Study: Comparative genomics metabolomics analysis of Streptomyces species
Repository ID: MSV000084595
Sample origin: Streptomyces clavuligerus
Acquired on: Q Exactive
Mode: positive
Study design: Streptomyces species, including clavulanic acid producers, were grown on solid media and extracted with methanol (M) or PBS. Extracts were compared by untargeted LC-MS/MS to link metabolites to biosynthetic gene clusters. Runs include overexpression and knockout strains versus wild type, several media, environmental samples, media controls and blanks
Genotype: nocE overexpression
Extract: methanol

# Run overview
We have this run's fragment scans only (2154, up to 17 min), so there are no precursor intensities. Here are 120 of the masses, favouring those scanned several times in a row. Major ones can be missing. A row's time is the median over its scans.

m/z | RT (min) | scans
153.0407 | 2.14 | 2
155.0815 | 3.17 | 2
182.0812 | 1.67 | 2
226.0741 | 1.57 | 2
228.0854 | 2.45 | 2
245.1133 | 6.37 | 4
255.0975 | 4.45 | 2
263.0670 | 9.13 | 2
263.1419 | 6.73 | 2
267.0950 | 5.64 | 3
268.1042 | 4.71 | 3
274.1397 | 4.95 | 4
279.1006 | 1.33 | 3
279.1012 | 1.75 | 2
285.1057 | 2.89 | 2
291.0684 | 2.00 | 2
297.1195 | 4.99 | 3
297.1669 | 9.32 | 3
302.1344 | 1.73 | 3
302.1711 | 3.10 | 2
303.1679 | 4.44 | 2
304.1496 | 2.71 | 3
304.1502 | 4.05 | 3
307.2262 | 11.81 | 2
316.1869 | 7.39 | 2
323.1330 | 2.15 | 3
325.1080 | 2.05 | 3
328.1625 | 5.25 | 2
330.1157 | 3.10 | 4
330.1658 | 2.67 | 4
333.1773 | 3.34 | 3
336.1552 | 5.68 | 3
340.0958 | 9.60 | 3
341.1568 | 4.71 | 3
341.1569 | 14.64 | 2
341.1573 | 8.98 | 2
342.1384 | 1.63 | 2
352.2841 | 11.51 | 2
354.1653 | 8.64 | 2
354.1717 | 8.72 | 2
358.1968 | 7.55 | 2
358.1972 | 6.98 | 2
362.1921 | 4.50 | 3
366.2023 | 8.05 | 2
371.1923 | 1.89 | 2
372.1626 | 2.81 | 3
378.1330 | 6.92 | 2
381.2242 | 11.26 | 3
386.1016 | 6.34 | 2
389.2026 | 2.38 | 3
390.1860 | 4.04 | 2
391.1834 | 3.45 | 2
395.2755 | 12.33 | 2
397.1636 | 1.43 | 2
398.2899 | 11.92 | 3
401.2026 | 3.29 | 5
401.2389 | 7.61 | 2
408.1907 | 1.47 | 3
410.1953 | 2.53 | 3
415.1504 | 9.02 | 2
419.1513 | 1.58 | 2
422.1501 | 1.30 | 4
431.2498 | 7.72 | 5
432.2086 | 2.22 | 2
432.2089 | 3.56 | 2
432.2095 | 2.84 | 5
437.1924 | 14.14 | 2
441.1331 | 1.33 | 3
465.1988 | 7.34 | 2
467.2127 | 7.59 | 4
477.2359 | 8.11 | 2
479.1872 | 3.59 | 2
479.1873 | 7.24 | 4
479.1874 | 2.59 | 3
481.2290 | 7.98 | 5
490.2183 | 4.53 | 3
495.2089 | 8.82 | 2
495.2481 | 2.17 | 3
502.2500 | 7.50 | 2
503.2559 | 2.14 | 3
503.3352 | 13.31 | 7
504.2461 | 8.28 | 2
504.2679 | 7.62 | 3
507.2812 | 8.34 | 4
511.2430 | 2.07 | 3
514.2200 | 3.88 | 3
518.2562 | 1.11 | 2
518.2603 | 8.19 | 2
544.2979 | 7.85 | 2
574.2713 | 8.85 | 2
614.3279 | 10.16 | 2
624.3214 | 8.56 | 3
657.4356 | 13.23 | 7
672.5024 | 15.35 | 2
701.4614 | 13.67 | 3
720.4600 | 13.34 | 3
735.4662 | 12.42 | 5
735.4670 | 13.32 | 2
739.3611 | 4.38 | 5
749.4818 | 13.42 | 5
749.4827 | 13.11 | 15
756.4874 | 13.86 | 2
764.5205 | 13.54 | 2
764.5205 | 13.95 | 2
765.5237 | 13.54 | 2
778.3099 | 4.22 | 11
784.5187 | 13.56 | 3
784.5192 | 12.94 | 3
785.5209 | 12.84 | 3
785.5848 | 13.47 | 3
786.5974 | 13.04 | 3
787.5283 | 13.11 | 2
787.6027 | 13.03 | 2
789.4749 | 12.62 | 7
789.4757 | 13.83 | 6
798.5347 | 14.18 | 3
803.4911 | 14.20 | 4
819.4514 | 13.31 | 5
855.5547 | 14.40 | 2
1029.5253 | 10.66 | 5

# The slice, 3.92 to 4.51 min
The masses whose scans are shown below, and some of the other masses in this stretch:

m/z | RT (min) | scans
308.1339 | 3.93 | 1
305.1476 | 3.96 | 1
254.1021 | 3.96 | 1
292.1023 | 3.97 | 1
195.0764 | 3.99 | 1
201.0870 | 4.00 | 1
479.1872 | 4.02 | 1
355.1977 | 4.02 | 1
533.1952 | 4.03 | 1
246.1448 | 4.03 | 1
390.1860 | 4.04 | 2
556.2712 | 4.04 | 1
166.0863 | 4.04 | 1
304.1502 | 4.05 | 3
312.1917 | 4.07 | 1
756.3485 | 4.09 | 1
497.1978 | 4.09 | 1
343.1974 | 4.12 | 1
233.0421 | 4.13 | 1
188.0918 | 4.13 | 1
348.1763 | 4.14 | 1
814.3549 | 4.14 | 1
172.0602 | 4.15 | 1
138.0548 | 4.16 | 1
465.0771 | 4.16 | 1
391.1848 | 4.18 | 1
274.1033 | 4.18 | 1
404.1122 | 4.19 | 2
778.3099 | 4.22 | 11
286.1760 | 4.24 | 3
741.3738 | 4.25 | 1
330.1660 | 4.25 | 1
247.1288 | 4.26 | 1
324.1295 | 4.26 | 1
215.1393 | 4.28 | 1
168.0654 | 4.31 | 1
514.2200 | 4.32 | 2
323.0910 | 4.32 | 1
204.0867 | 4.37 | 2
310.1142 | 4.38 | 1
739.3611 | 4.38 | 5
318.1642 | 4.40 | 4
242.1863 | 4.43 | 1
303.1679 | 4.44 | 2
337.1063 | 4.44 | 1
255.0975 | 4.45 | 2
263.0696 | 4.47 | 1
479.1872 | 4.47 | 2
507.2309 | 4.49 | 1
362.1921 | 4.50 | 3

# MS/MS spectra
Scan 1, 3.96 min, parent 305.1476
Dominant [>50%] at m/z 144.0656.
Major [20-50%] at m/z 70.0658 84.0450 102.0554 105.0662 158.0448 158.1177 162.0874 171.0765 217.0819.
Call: By mass alone: 171.0765 C7H11N2O3+, 158.1177 C8H16NO2+, 144.0656 C6H10NO3+, 105.0662 C3H9N2O2+, 102.0554 C4H8NO2+, 84.0450 C4H6NO+, 70.0658 C4H8N+. Possible markers: 84.0450 (glutamate or glutamine fragment), 70.0658 (proline immonium). Formula: undetermined. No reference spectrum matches.

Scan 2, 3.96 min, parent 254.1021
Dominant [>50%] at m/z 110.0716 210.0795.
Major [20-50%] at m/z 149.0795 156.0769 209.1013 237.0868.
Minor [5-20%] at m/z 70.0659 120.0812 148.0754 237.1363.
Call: By mass alone: 120.0812 C8H10N+, 110.0716 C5H8N3+. Possible markers: 110.0716 (histidine immonium). Formula: undetermined. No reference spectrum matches.

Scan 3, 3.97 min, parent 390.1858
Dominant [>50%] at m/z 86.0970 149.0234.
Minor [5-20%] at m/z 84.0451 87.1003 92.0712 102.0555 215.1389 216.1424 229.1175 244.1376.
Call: Ion C16H28N3O8+, likely [M+H]+ of C16H27N3O8; structure open. A better scan would help confirm this.
Peaks:
- m/z 215.1389 C10H19N2O3+ loss of C6H9NO5
- m/z 149.0234 C8H5O3+
- m/z 102.0555 C4H8NO2+
- m/z 92.0712 C3H10NO2+
- m/z 86.0970 C5H12N+
- m/z 84.0451 C4H6NO+
Structure candidates for C16H27N3O8 [M+H]+, most likely first:
- Glu-Leu-Glu, CC(C)CC(NC(=O)C(N)CCC(=O)O)C(=O)NC(CCC(=O)O)C(=O)O, p=0.44
- Glu-Ile-Glu, CCC(C)C(NC(=O)C(N)CCC(=O)O)C(=O)NC(CCC(=O)O)C(=O)O, p=0.03
- none of these, p=0.53

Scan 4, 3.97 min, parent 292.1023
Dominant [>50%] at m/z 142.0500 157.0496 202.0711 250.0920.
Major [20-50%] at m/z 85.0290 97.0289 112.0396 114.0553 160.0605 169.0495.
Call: Composition C11H18NO8+; not identified further.
Peaks:
- m/z 250.0920 C9H16NO7+ loss of C2H2O
- m/z 202.0711 C8H12NO5+ loss of C3H6O3
- m/z 169.0495 C8H9O4+ loss of C3H9NO4
- m/z 160.0605 C6H10NO4+ loss of C5H8O4
- m/z 157.0496 C7H9O4+ loss of C4H9NO4
- m/z 142.0500 C6H8NO3+ loss of C5H10O5
- m/z 114.0553 C5H8NO2+ loss of C6H10O6
- m/z 112.0396 C5H6NO2+ loss of C6H12O6
- m/z 97.0289 C5H5O2+ loss of C6H13NO6
- m/z 85.0290 C4H5O2+

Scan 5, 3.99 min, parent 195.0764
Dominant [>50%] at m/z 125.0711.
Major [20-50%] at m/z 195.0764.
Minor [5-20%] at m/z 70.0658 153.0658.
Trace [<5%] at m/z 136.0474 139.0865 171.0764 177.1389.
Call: Composition C9H11N2O3+; not identified further.
Peaks:
- m/z 195.0764 precursor
- m/z 153.0658 C7H9N2O2+ loss of C2H2O
- m/z 125.0711 C6H9N2O+ loss of C3H2O2
- m/z 70.0658 C4H8N+ loss of C5H3NO3

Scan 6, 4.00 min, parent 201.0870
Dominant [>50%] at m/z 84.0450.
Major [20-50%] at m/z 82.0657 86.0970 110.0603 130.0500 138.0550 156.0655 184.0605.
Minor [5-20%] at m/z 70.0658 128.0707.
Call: Composition C8H13N2O4+; not identified further.
Peaks:
- m/z 184.0605 C8H10NO4+ loss of NH3
- m/z 156.0655 C7H10NO3+ loss of CH3NO
- m/z 138.0550 C7H8NO2+ loss of CH5NO2
- m/z 130.0500 C5H8NO3+ loss of C3H5NO
- m/z 128.0707 C6H10NO2+ loss of C2H3NO2
- m/z 110.0603 C6H8NO+ loss of C2H5NO3
- m/z 86.0970 C5H12N+ loss of C3HNO4
- m/z 84.0450 C4H6NO+ loss of C4H7NO3
- m/z 82.0657 C5H8N+ loss of C3H5NO4
- m/z 70.0658 C4H8N+ loss of C4H5NO4

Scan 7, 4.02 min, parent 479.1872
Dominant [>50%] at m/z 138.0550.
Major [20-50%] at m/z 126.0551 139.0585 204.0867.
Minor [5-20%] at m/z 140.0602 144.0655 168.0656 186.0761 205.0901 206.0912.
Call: Likely (NAG)(NAM)-None, CC(=O)NC1C(OC2C(CO)OC(O)C(NC(C)=O)C2OC(C)C(=O)O)OC(CO)C(O)C1O or a close isomer (C19H32N2O13, [M+H-H2O]+). Likely class: Organooxygen compounds.
Peaks:
- m/z 204.0867 C8H14NO5+
- m/z 186.0761 C8H12NO4+
- m/z 168.0656 C8H10NO3+
- m/z 144.0655 C6H10NO3+
- m/z 138.0550 C7H8NO2+
- m/z 126.0551 C6H8NO2+
Structure candidates, most likely first:
- (NAG)(NAM)-None, CC(=O)NC1C(OC2C(CO)OC(O)C(NC(C)=O)C2OC(C)C(=O)O)OC(CO)C(O)C1O as [M+H-H2O]+, p=0.12
- (NAG)(anNAM)-None, CC(=O)NC1C(OC2C3COC(O3)C(NC(C)=O)C2OC(C)C(=O)O)OC(CO)C(O)C1O as [M+H]+, p=0.04
- none of these, p=0.84

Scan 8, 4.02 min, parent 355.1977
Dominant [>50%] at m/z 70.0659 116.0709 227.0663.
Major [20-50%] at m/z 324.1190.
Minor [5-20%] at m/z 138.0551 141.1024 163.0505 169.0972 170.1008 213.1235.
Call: Tentatively Ala-Ala-Pro-Pro, CC(N)C(=O)NC(C)C(=O)N1CCCC1C(=O)N1CCCC1C(=O)O or a related isomer (C16H26N4O5, [M+H]+). Likely class: Polypeptides.
Peaks:
- m/z 227.0663 C9H11N2O5+ loss of C7H16N2
- m/z 213.1235 C10H17N2O3+ loss of C6H10N2O2
- m/z 169.0972 C8H13N2O2+ loss of C8H14N2O3
- m/z 163.0505 C8H7N2O2+ loss of C8H20N2O3
- m/z 141.1024 C7H13N2O+
- m/z 138.0551 C7H8NO2+
- m/z 116.0709 C5H10NO2+
- m/z 70.0659 C4H8N+
Structure candidates for C16H26N4O5 [M+H]+, most likely first:
- Ala-Ala-Pro-Pro, CC(N)C(=O)NC(C)C(=O)N1CCCC1C(=O)N1CCCC1C(=O)O, p=0.20
- CC(N)C(=O)N1CCCC1C(=O)NC(C)C(=O)N1CCCC1C(=O)O, p=0.09
- none of these, p=0.71

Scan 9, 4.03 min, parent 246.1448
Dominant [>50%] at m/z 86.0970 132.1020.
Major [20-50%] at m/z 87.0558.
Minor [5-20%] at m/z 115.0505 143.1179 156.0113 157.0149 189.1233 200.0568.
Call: Tentatively Gly-Gly-Leu, CC(C)CC(NC(=O)CNC(=O)CN)C(=O)O or a related isomer (C10H19N3O4, [M+H]+).
Peaks:
- m/z 189.1233 C8H17N2O3+ loss of C2H3NO
- m/z 143.1179 C7H15N2O+ loss of C3H5NO3
- m/z 132.1020 C6H14NO2+ loss of C4H6N2O2
- m/z 115.0505 C4H7N2O2+ loss of C6H13NO2
- m/z 87.0558 C3H7N2O+ loss of C7H13NO3
- m/z 86.0970 C5H12N+ loss of C5H8N2O4

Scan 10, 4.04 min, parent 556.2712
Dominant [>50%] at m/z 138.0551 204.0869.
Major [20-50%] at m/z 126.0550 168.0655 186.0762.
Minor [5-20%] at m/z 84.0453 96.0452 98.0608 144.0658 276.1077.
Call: Ion C22H42N3O13+, likely [M+NH4]+ of C22H38N2O13; structure open.
Peaks:
- m/z 276.1077 C11H18NO7+
- m/z 204.0869 C8H14NO5+
- m/z 186.0762 C8H12NO4+
- m/z 168.0655 C8H10NO3+
- m/z 144.0658 C6H10NO3+
- m/z 138.0551 C7H8NO2+
- m/z 126.0550 C6H8NO2+
- m/z 98.0608 C5H8NO+
- m/z 96.0452 C5H6NO+
- m/z 84.0453 C4H6NO+

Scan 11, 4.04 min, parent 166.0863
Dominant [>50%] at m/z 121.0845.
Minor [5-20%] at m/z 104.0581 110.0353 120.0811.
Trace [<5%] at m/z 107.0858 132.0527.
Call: Composition C9H12NO2+; not identified further. May be an in-source fragment. Much of the strong signal is not assigned to this ion.

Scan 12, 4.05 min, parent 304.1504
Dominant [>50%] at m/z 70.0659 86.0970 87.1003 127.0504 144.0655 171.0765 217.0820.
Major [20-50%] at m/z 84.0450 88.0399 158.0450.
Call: Best ion formula, uncertain: C12H22N3O6+.
Peaks:
- m/z 217.0820 C8H13N2O5+ loss of C4H9NO
- m/z 171.0765 C7H11N2O3+ loss of C5H11NO3
- m/z 158.0450 C6H8NO4+ loss of C6H14N2O2
- m/z 144.0655 C6H10NO3+ loss of C6H12N2O3
- m/z 127.0504 C5H7N2O2+ loss of C7H15NO4
- m/z 88.0399 C3H6NO2+
- m/z 86.0970 C5H12N+
- m/z 84.0450 C4H6NO+
- m/z 70.0659 C4H8N+

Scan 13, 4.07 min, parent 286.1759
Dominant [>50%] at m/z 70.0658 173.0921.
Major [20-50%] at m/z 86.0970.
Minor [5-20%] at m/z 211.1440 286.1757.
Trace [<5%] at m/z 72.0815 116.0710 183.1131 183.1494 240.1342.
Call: Tentatively Ile-Pro-Gly, CCC(C)C(N)C(=O)N1CCCC1C(=O)NCC(=O)O or a related isomer (C13H23N3O4, [M+H]+).
Peaks:
- m/z 286.1757 precursor
- m/z 211.1440 C11H19N2O2+ loss of C2H5NO2
- m/z 183.1494 C10H19N2O+ loss of C3H5NO3
- m/z 183.1131 C9H15N2O2+ loss of C4H9NO2
- m/z 173.0921 C7H13N2O3+ loss of C6H11NO
- m/z 86.0970 C5H12N+
- m/z 72.0815 C4H10N+
- m/z 70.0658 C4H8N+

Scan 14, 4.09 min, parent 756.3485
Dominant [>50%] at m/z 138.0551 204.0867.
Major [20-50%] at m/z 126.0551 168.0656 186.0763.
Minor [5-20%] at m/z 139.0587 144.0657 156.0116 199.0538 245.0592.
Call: By mass alone: 168.0656 C8H10NO3+, 144.0657 C6H10NO3+, 138.0551 C7H8NO2+, 126.0551 C6H8NO2+. Formula: undetermined. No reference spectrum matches.

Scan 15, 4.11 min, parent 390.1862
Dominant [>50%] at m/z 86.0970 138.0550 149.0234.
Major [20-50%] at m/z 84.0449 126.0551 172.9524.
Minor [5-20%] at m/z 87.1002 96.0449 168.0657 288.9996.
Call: Best ion formula, uncertain: C16H28N3O8+. A better scan would help confirm this.
Peaks:
- m/z 168.0657 C8H10NO3+
- m/z 149.0234 C8H5O3+
- m/z 138.0550 C7H8NO2+
- m/z 126.0551 C6H8NO2+
- m/z 96.0449 C5H6NO+
- m/z 86.0970 C5H12N+
- m/z 84.0449 C4H6NO+
Structure candidates for C16H27N3O8 [M+H]+, most likely first:
- Glu-Leu-Glu, CC(C)CC(NC(=O)C(N)CCC(=O)O)C(=O)NC(CCC(=O)O)C(=O)O, p=0.38
- Glu-Ile-Glu, CCC(C)C(NC(=O)C(N)CCC(=O)O)C(=O)NC(CCC(=O)O)C(=O)O, p=0.03
- none of these, p=0.59

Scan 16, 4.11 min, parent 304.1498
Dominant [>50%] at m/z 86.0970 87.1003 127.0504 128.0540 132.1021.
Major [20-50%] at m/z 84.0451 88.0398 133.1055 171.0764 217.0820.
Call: Best ion formula, uncertain: C12H22N3O6+.
Peaks:
- m/z 217.0820 C8H13N2O5+ loss of C4H9NO
- m/z 171.0764 C7H11N2O3+ loss of C5H11NO3
- m/z 132.1021 C6H14NO2+ loss of C6H8N2O4
- m/z 127.0504 C5H7N2O2+ loss of C7H15NO4
- m/z 88.0398 C3H6NO2+
- m/z 86.0970 C5H12N+
- m/z 84.0451 C4H6NO+
Structure candidates for C12H21N3O6 [M+H]+, most likely first:
- Asp-Gly-Ile, CCC(C)C(NC(=O)CNC(=O)C(N)CC(=O)O)C(=O)O, p=0.14
- Gly-Asp-Leu, CC(C)CC(NC(=O)C(CC(=O)O)NC(=O)CN)C(=O)O, p=0.09
- Asp-Gly-Leu, CC(C)CC(NC(=O)CNC(=O)C(N)CC(=O)O)C(=O)O, p=0.09
- Gly-Asp-Ile, CCC(C)C(NC(=O)C(CC(=O)O)NC(=O)CN)C(=O)O, p=0.09
- Asp-Leu-Gly, CC(C)CC(NC(=O)C(N)CC(=O)O)C(=O)NCC(=O)O, p=0.04
- none of these, p=0.55

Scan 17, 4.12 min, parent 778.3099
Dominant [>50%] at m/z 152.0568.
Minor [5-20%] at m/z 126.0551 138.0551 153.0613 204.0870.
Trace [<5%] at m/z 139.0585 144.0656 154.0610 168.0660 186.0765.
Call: By mass alone: 138.0551 C7H8NO2+, 126.0551 C6H8NO2+. Formula: undetermined. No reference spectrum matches.

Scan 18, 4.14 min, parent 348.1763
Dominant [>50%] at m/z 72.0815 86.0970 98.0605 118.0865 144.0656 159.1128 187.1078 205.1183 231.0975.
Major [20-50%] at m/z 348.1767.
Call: Tentatively CC(C)C(NC(=O)C(CO)NC(=O)CCCC(N)C(=O)O)C(=O)O or a related isomer (C14H25N3O7, [M+H]+).
Peaks:
- m/z 348.1767 precursor
- m/z 231.0975 C9H15N2O5+ loss of C5H11NO2
- m/z 205.1183 C8H17N2O4+ loss of C6H9NO3
- m/z 187.1078 C8H15N2O3+ loss of C6H11NO4
- m/z 159.1128 C7H15N2O2+ loss of C7H11NO5
- m/z 144.0656 C6H10NO3+
- m/z 118.0865 C5H12NO2+
- m/z 98.0605 C5H8NO+
- m/z 86.0970 C5H12N+
- m/z 72.0815 C4H10N+

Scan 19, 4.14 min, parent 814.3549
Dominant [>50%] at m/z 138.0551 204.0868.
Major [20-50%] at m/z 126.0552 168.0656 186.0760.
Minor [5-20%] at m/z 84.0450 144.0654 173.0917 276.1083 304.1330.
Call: By mass alone: 168.0656 C8H10NO3+, 144.0654 C6H10NO3+, 138.0551 C7H8NO2+, 126.0552 C6H8NO2+, 84.0450 C4H6NO+. Formula: undetermined. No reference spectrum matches.

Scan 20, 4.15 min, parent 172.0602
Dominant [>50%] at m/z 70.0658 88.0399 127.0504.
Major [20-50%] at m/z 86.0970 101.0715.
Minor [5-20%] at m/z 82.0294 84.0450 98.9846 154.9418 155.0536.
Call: Best ion formula, uncertain: C7H10NO4+. Much of the strong signal is not assigned to this ion.

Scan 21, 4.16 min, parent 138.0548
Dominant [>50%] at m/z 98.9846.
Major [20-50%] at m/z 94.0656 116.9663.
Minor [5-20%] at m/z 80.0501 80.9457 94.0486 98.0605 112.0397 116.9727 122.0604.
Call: Composition C7H8NO2+; not identified further. May be an in-source fragment. Much of the strong signal is not assigned to this ion.

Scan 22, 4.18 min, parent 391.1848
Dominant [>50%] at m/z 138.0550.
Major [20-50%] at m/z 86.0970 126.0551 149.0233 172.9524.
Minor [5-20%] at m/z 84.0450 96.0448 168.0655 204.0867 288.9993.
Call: By mass alone: 168.0655 C8H10NO3+, 138.0550 C7H8NO2+, 126.0551 C6H8NO2+, 96.0448 C5H6NO+, 86.0970 C5H12N+, 84.0450 C4H6NO+. Possible markers: 86.0970 (leucine or isoleucine immonium), 84.0450 (glutamate or glutamine fragment). Formula: undetermined. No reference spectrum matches.

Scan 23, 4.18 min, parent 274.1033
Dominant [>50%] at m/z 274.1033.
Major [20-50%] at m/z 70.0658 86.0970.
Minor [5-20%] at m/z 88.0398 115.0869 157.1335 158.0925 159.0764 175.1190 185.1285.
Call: Best ion formula, uncertain: C10H16N3O6+.
Peaks:
- m/z 274.1033 precursor
- m/z 159.0764 C6H11N2O3+ loss of C4H5NO3
- m/z 158.0925 C6H12N3O2+ loss of C4H4O4
- m/z 115.0869 C5H11N2O+ loss of C5H5NO5
- m/z 88.0398 C3H6NO2+ loss of C7H10N2O4
- m/z 86.0970 C5H12N+ loss of C5H4N2O6
- m/z 70.0658 C4H8N+

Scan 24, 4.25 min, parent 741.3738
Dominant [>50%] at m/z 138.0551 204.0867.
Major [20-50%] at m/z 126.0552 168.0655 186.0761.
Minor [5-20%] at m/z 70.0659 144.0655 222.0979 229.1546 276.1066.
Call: By mass alone: 168.0655 C8H10NO3+, 144.0655 C6H10NO3+, 138.0551 C7H8NO2+, 126.0552 C6H8NO2+. Formula: undetermined. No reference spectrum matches.

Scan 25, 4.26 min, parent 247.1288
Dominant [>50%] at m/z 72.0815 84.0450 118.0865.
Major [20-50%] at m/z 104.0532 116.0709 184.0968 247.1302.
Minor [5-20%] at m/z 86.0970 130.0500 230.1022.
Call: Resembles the [M+H]+ spectrum of gamma-Glutamylleucine (CC(C)CC(N=C(O)CCC(N)C(=O)O)C(=O)O, m/z 261.1445); the precursor differs by -CH2. Likely C10H18N2O5, observed as [M+H]+. Reads as one CH2 fewer (demethylated form or lower homolog). The scaffold is a hypothesis.
Peaks:
- m/z 247.1302 precursor
- m/z 230.1022 C10H16NO5+ loss of NH3
- m/z 184.0968 C9H14NO3+ loss of CH5NO2
- m/z 130.0500 C5H8NO3+ loss of C5H11NO2
- m/z 118.0865 C5H12NO2+ loss of C5H7NO3
- m/z 86.0970 C5H12N+ loss of C5H7NO5
- m/z 84.0450 C4H6NO+ loss of C6H13NO4
- m/z 72.0815 C4H10N+ loss of C6H9NO5

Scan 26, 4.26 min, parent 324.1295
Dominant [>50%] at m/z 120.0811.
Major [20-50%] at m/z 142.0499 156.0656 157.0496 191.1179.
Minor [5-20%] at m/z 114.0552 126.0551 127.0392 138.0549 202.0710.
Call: By mass alone: 156.0656 C7H10NO3+, 142.0499 C6H8NO3+, 127.0392 C6H7O3+, 126.0551 C6H8NO2+, 120.0811 C8H10N+, 114.0552 C5H8NO2+. Possible markers: 120.0811 (phenylalanine immonium). Formula: undetermined. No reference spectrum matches.

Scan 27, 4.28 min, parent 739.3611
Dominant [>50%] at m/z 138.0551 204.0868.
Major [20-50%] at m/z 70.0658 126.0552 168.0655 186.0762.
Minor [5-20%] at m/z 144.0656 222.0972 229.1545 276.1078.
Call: By mass alone: 168.0655 C8H10NO3+, 144.0656 C6H10NO3+, 138.0551 C7H8NO2+, 126.0552 C6H8NO2+, 70.0658 C4H8N+. Possible markers: 70.0658 (proline immonium). Formula: undetermined. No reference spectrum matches.

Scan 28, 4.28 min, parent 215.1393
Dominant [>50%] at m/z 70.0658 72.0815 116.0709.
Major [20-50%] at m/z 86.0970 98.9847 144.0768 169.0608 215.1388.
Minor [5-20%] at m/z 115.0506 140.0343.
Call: Ion C10H19N2O3+, likely [M+H]+ of C10H18N2O3; structure open.
Peaks:
- m/z 215.1388 precursor
- m/z 116.0709 C5H10NO2+ loss of C5H9NO
- m/z 115.0506 C4H7N2O2+ loss of C6H12O
- m/z 86.0970 C5H12N+ loss of C5H7NO3
- m/z 72.0815 C4H10N+ loss of C6H9NO3
- m/z 70.0658 C4H8N+ loss of C6H11NO3

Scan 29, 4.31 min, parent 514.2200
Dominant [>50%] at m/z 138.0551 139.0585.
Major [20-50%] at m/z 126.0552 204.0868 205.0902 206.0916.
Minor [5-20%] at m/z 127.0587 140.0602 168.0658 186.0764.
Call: By mass alone: 168.0658 C8H10NO3+, 138.0551 C7H8NO2+, 126.0552 C6H8NO2+. Formula: undetermined. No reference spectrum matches.

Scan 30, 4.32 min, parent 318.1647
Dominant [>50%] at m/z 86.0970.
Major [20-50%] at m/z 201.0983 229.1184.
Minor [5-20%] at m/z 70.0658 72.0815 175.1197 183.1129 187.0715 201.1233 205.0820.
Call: Ion C13H24N3O6+, likely [M+H]+ of C13H23N3O6; structure open. A better scan would help confirm this.
Peaks:
- m/z 229.1184 C10H17N2O4+ loss of C3H7NO2
- m/z 205.0820 C7H13N2O5+ loss of C6H11NO
- m/z 201.1233 C9H17N2O3+ loss of C4H7NO3
- m/z 187.0715 C7H11N2O4+ loss of C6H13NO2
- m/z 183.1129 C9H15N2O2+ loss of C4H9NO4
- m/z 86.0970 C5H12N+
- m/z 72.0815 C4H10N+
- m/z 70.0658 C4H8N+

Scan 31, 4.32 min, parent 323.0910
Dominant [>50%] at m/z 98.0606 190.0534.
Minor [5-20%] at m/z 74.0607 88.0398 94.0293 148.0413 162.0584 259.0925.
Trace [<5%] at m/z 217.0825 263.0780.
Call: Ion C11H19N2O7S+, likely [M+H]+ of C11H18N2O7S; structure open.
Peaks:
- m/z 259.0925 C10H15N2O6+ loss of CH4OS
- m/z 217.0825 C8H13N2O5+ loss of C3H6O2S
- m/z 190.0534 C7H12NO3S+ loss of C4H7NO4
- m/z 162.0584 C6H12NO2S+ loss of C5H7NO5
- m/z 98.0606 C5H8NO+
- m/z 94.0293 C5H4NO+
- m/z 88.0398 C3H6NO2+
- m/z 74.0607 C3H8NO+
Structure candidates for C11H18N2O7S [M+H]+, most likely first:
- CC(=O)NC(CCS(C)=O)C(=O)NC(CC(=O)O)C(=O)O (in silico), p=0.16
- none of these, p=0.84

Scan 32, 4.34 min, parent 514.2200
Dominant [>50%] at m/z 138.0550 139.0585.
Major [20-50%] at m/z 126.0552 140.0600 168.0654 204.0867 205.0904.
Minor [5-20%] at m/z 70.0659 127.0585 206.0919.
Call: By mass alone: 138.0550 C7H8NO2+, 126.0552 C6H8NO2+. Formula: undetermined. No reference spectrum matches.

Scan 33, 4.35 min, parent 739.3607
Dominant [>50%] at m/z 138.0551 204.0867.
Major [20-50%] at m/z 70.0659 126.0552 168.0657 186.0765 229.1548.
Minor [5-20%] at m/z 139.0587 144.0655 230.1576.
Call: By mass alone: 168.0657 C8H10NO3+, 144.0655 C6H10NO3+, 138.0551 C7H8NO2+, 126.0552 C6H8NO2+. Formula: undetermined. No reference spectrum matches.

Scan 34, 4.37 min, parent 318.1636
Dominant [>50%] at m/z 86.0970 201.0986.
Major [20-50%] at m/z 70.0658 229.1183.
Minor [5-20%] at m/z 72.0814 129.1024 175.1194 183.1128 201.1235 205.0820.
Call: By mass alone: 129.1024 C6H13N2O+, 86.0970 C5H12N+, 72.0814 C4H10N+, 70.0658 C4H8N+. Possible markers: 86.0970 (leucine or isoleucine immonium), 70.0658 (proline immonium). Formula: undetermined. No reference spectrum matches.

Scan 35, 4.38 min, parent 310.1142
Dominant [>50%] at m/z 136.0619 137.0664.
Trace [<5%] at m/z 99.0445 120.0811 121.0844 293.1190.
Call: Best ion formula, uncertain: C12H16N5O5+.
Peaks:
- m/z 136.0619 C5H6N5+ loss of C7H10O5
Structure candidates for C12H15N5O5 [M+H]+, most likely first:
- CC(=O)OCC1OC(n2cnc3c(N)ncnc32)C(O)C1O, p=0.16
- CC(=O)Nc1ncnc2c1ncn2C1OC(CO)C(O)C1O, p=0.04
- none of these, p=0.80

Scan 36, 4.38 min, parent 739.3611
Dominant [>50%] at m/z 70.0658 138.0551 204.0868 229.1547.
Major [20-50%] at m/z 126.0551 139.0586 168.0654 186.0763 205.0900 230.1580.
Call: By mass alone: 138.0551 C7H8NO2+, 126.0551 C6H8NO2+, 70.0658 C4H8N+. Possible markers: 70.0658 (proline immonium). Formula: undetermined. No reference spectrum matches.

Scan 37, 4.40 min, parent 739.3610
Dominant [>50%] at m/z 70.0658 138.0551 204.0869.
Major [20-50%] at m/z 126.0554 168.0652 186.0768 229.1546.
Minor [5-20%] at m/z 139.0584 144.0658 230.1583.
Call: By mass alone: 144.0658 C6H10NO3+, 138.0551 C7H8NO2+, 126.0554 C6H8NO2+, 70.0658 C4H8N+. Possible markers: 70.0658 (proline immonium). Formula: undetermined. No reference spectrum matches.

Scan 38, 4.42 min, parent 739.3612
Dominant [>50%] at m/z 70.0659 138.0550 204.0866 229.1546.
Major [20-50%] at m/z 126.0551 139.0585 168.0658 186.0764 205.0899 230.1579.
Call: By mass alone: 168.0658 C8H10NO3+, 138.0550 C7H8NO2+, 126.0551 C6H8NO2+. Formula: undetermined. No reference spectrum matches.

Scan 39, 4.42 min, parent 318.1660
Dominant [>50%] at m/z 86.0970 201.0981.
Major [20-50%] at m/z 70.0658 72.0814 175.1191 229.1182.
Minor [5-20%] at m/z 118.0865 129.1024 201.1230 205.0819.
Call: Ion C13H24N3O6+, likely [M+H]+ of C13H23N3O6; structure open. A better scan would help confirm this.
Peaks:
- m/z 229.1182 C10H17N2O4+ loss of C3H7NO2
- m/z 205.0819 C7H13N2O5+ loss of C6H11NO
- m/z 201.1230 C9H17N2O3+ loss of C4H7NO3
- m/z 129.1024 C6H13N2O+ loss of C7H11NO5
- m/z 118.0865 C5H12NO2+
- m/z 86.0970 C5H12N+
- m/z 72.0814 C4H10N+
- m/z 70.0658 C4H8N+

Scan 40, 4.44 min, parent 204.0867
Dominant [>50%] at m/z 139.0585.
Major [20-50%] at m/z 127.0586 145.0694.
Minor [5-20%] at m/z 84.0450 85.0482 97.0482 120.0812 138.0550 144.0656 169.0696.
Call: Composition C8H14NO5+; not identified further. May be an in-source fragment. Much of the strong signal is not assigned to this ion.

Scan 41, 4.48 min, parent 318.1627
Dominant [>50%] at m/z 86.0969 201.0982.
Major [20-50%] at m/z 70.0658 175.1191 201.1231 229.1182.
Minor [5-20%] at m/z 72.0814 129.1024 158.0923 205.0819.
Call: By mass alone: 129.1024 C6H13N2O+, 86.0969 C5H12N+, 72.0814 C4H10N+, 70.0658 C4H8N+. Possible markers: 86.0969 (leucine or isoleucine immonium), 70.0658 (proline immonium). Formula: undetermined. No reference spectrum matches.

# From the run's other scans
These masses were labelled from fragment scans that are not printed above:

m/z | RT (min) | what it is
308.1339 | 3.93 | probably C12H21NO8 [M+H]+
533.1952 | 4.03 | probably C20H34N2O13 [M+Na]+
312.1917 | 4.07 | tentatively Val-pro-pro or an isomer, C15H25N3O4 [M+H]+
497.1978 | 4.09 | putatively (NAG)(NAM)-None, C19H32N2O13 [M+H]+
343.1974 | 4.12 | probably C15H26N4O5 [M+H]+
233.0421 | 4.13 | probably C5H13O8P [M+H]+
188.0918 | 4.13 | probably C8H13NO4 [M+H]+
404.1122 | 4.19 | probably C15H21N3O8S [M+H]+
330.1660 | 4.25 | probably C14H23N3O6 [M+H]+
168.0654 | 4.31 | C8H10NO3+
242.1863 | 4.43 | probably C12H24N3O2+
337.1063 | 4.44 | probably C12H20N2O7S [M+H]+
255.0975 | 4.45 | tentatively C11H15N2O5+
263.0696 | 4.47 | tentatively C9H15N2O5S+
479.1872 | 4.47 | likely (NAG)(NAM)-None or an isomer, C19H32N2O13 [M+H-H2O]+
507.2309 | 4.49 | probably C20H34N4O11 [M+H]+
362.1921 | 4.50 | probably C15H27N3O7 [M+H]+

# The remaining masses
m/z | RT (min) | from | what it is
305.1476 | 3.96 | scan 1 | unknown
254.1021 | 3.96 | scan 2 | unknown
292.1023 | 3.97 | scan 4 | C11H18NO8+
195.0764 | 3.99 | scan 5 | C9H11N2O3+
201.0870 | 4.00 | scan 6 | C8H13N2O4+
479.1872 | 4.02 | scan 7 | likely (NAG)(NAM)-None or an isomer, C19H32N2O13 [M+H-H2O]+
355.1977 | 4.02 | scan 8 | tentatively Ala-Ala-Pro-Pro or an isomer, C16H26N4O5 [M+H]+
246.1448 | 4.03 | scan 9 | tentatively Gly-Gly-Leu or an isomer, C10H19N3O4 [M+H]+
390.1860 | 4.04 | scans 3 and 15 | probably C16H27N3O8 [M+H]+
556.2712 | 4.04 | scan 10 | probably C22H38N2O13 [M+NH4]+
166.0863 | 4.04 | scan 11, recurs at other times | probably C9H12NO2+ (the spectrum may be mixed) (perhaps background, or a peak's tail)
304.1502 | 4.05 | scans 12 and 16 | tentatively C12H22N3O6+
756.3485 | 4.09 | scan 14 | unknown
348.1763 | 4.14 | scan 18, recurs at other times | tentatively CC(C)C(NC(=O)C(CO)NC(=O)CCCC(N)C(=O)O)C(=O)O or an isomer, C14H25N3O7 [M+H]+ (perhaps background, or a peak's tail)
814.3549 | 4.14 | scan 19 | unknown
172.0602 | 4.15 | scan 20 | tentatively C7H10NO4+ (the spectrum may be mixed)
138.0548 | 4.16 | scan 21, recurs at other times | probably C7H8NO2+ (the spectrum may be mixed) (perhaps background, or a peak's tail)
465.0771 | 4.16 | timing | probably [2M+H]+ of the molecule that gives 233.0421 (C5H13O8P)
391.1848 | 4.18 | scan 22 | unknown
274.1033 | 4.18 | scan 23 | tentatively C10H16N3O6+
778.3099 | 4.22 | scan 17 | unknown
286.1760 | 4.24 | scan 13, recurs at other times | tentatively Ile-Pro-Gly or an isomer, C13H23N3O4 [M+H]+ (perhaps background, or a peak's tail)
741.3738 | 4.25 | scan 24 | unknown
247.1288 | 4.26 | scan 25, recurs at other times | probably C10H18N2O5 [M+H]+ (perhaps background, or a peak's tail)
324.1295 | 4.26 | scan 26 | unknown
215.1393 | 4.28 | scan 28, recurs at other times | probably C10H18N2O3 [M+H]+ (perhaps background, or a peak's tail)
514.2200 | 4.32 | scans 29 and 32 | unknown
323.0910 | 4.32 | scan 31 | probably C11H18N2O7S [M+H]+
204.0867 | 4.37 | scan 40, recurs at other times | probably C8H14NO5+ (the spectrum may be mixed) (perhaps background, or a peak's tail)
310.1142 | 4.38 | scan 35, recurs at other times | tentatively C12H16N5O5+ (perhaps background, or a peak's tail)
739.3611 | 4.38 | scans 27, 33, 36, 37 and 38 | unknown
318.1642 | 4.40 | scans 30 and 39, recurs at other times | probably C13H23N3O6 [M+H]+ (perhaps background, or a peak's tail)
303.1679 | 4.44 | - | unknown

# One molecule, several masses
- At 4.13 min, 2 masses probably come from one molecule, C5H13O8P: 233.0421 [M+H]+ and 465.0771 [2M+H]+.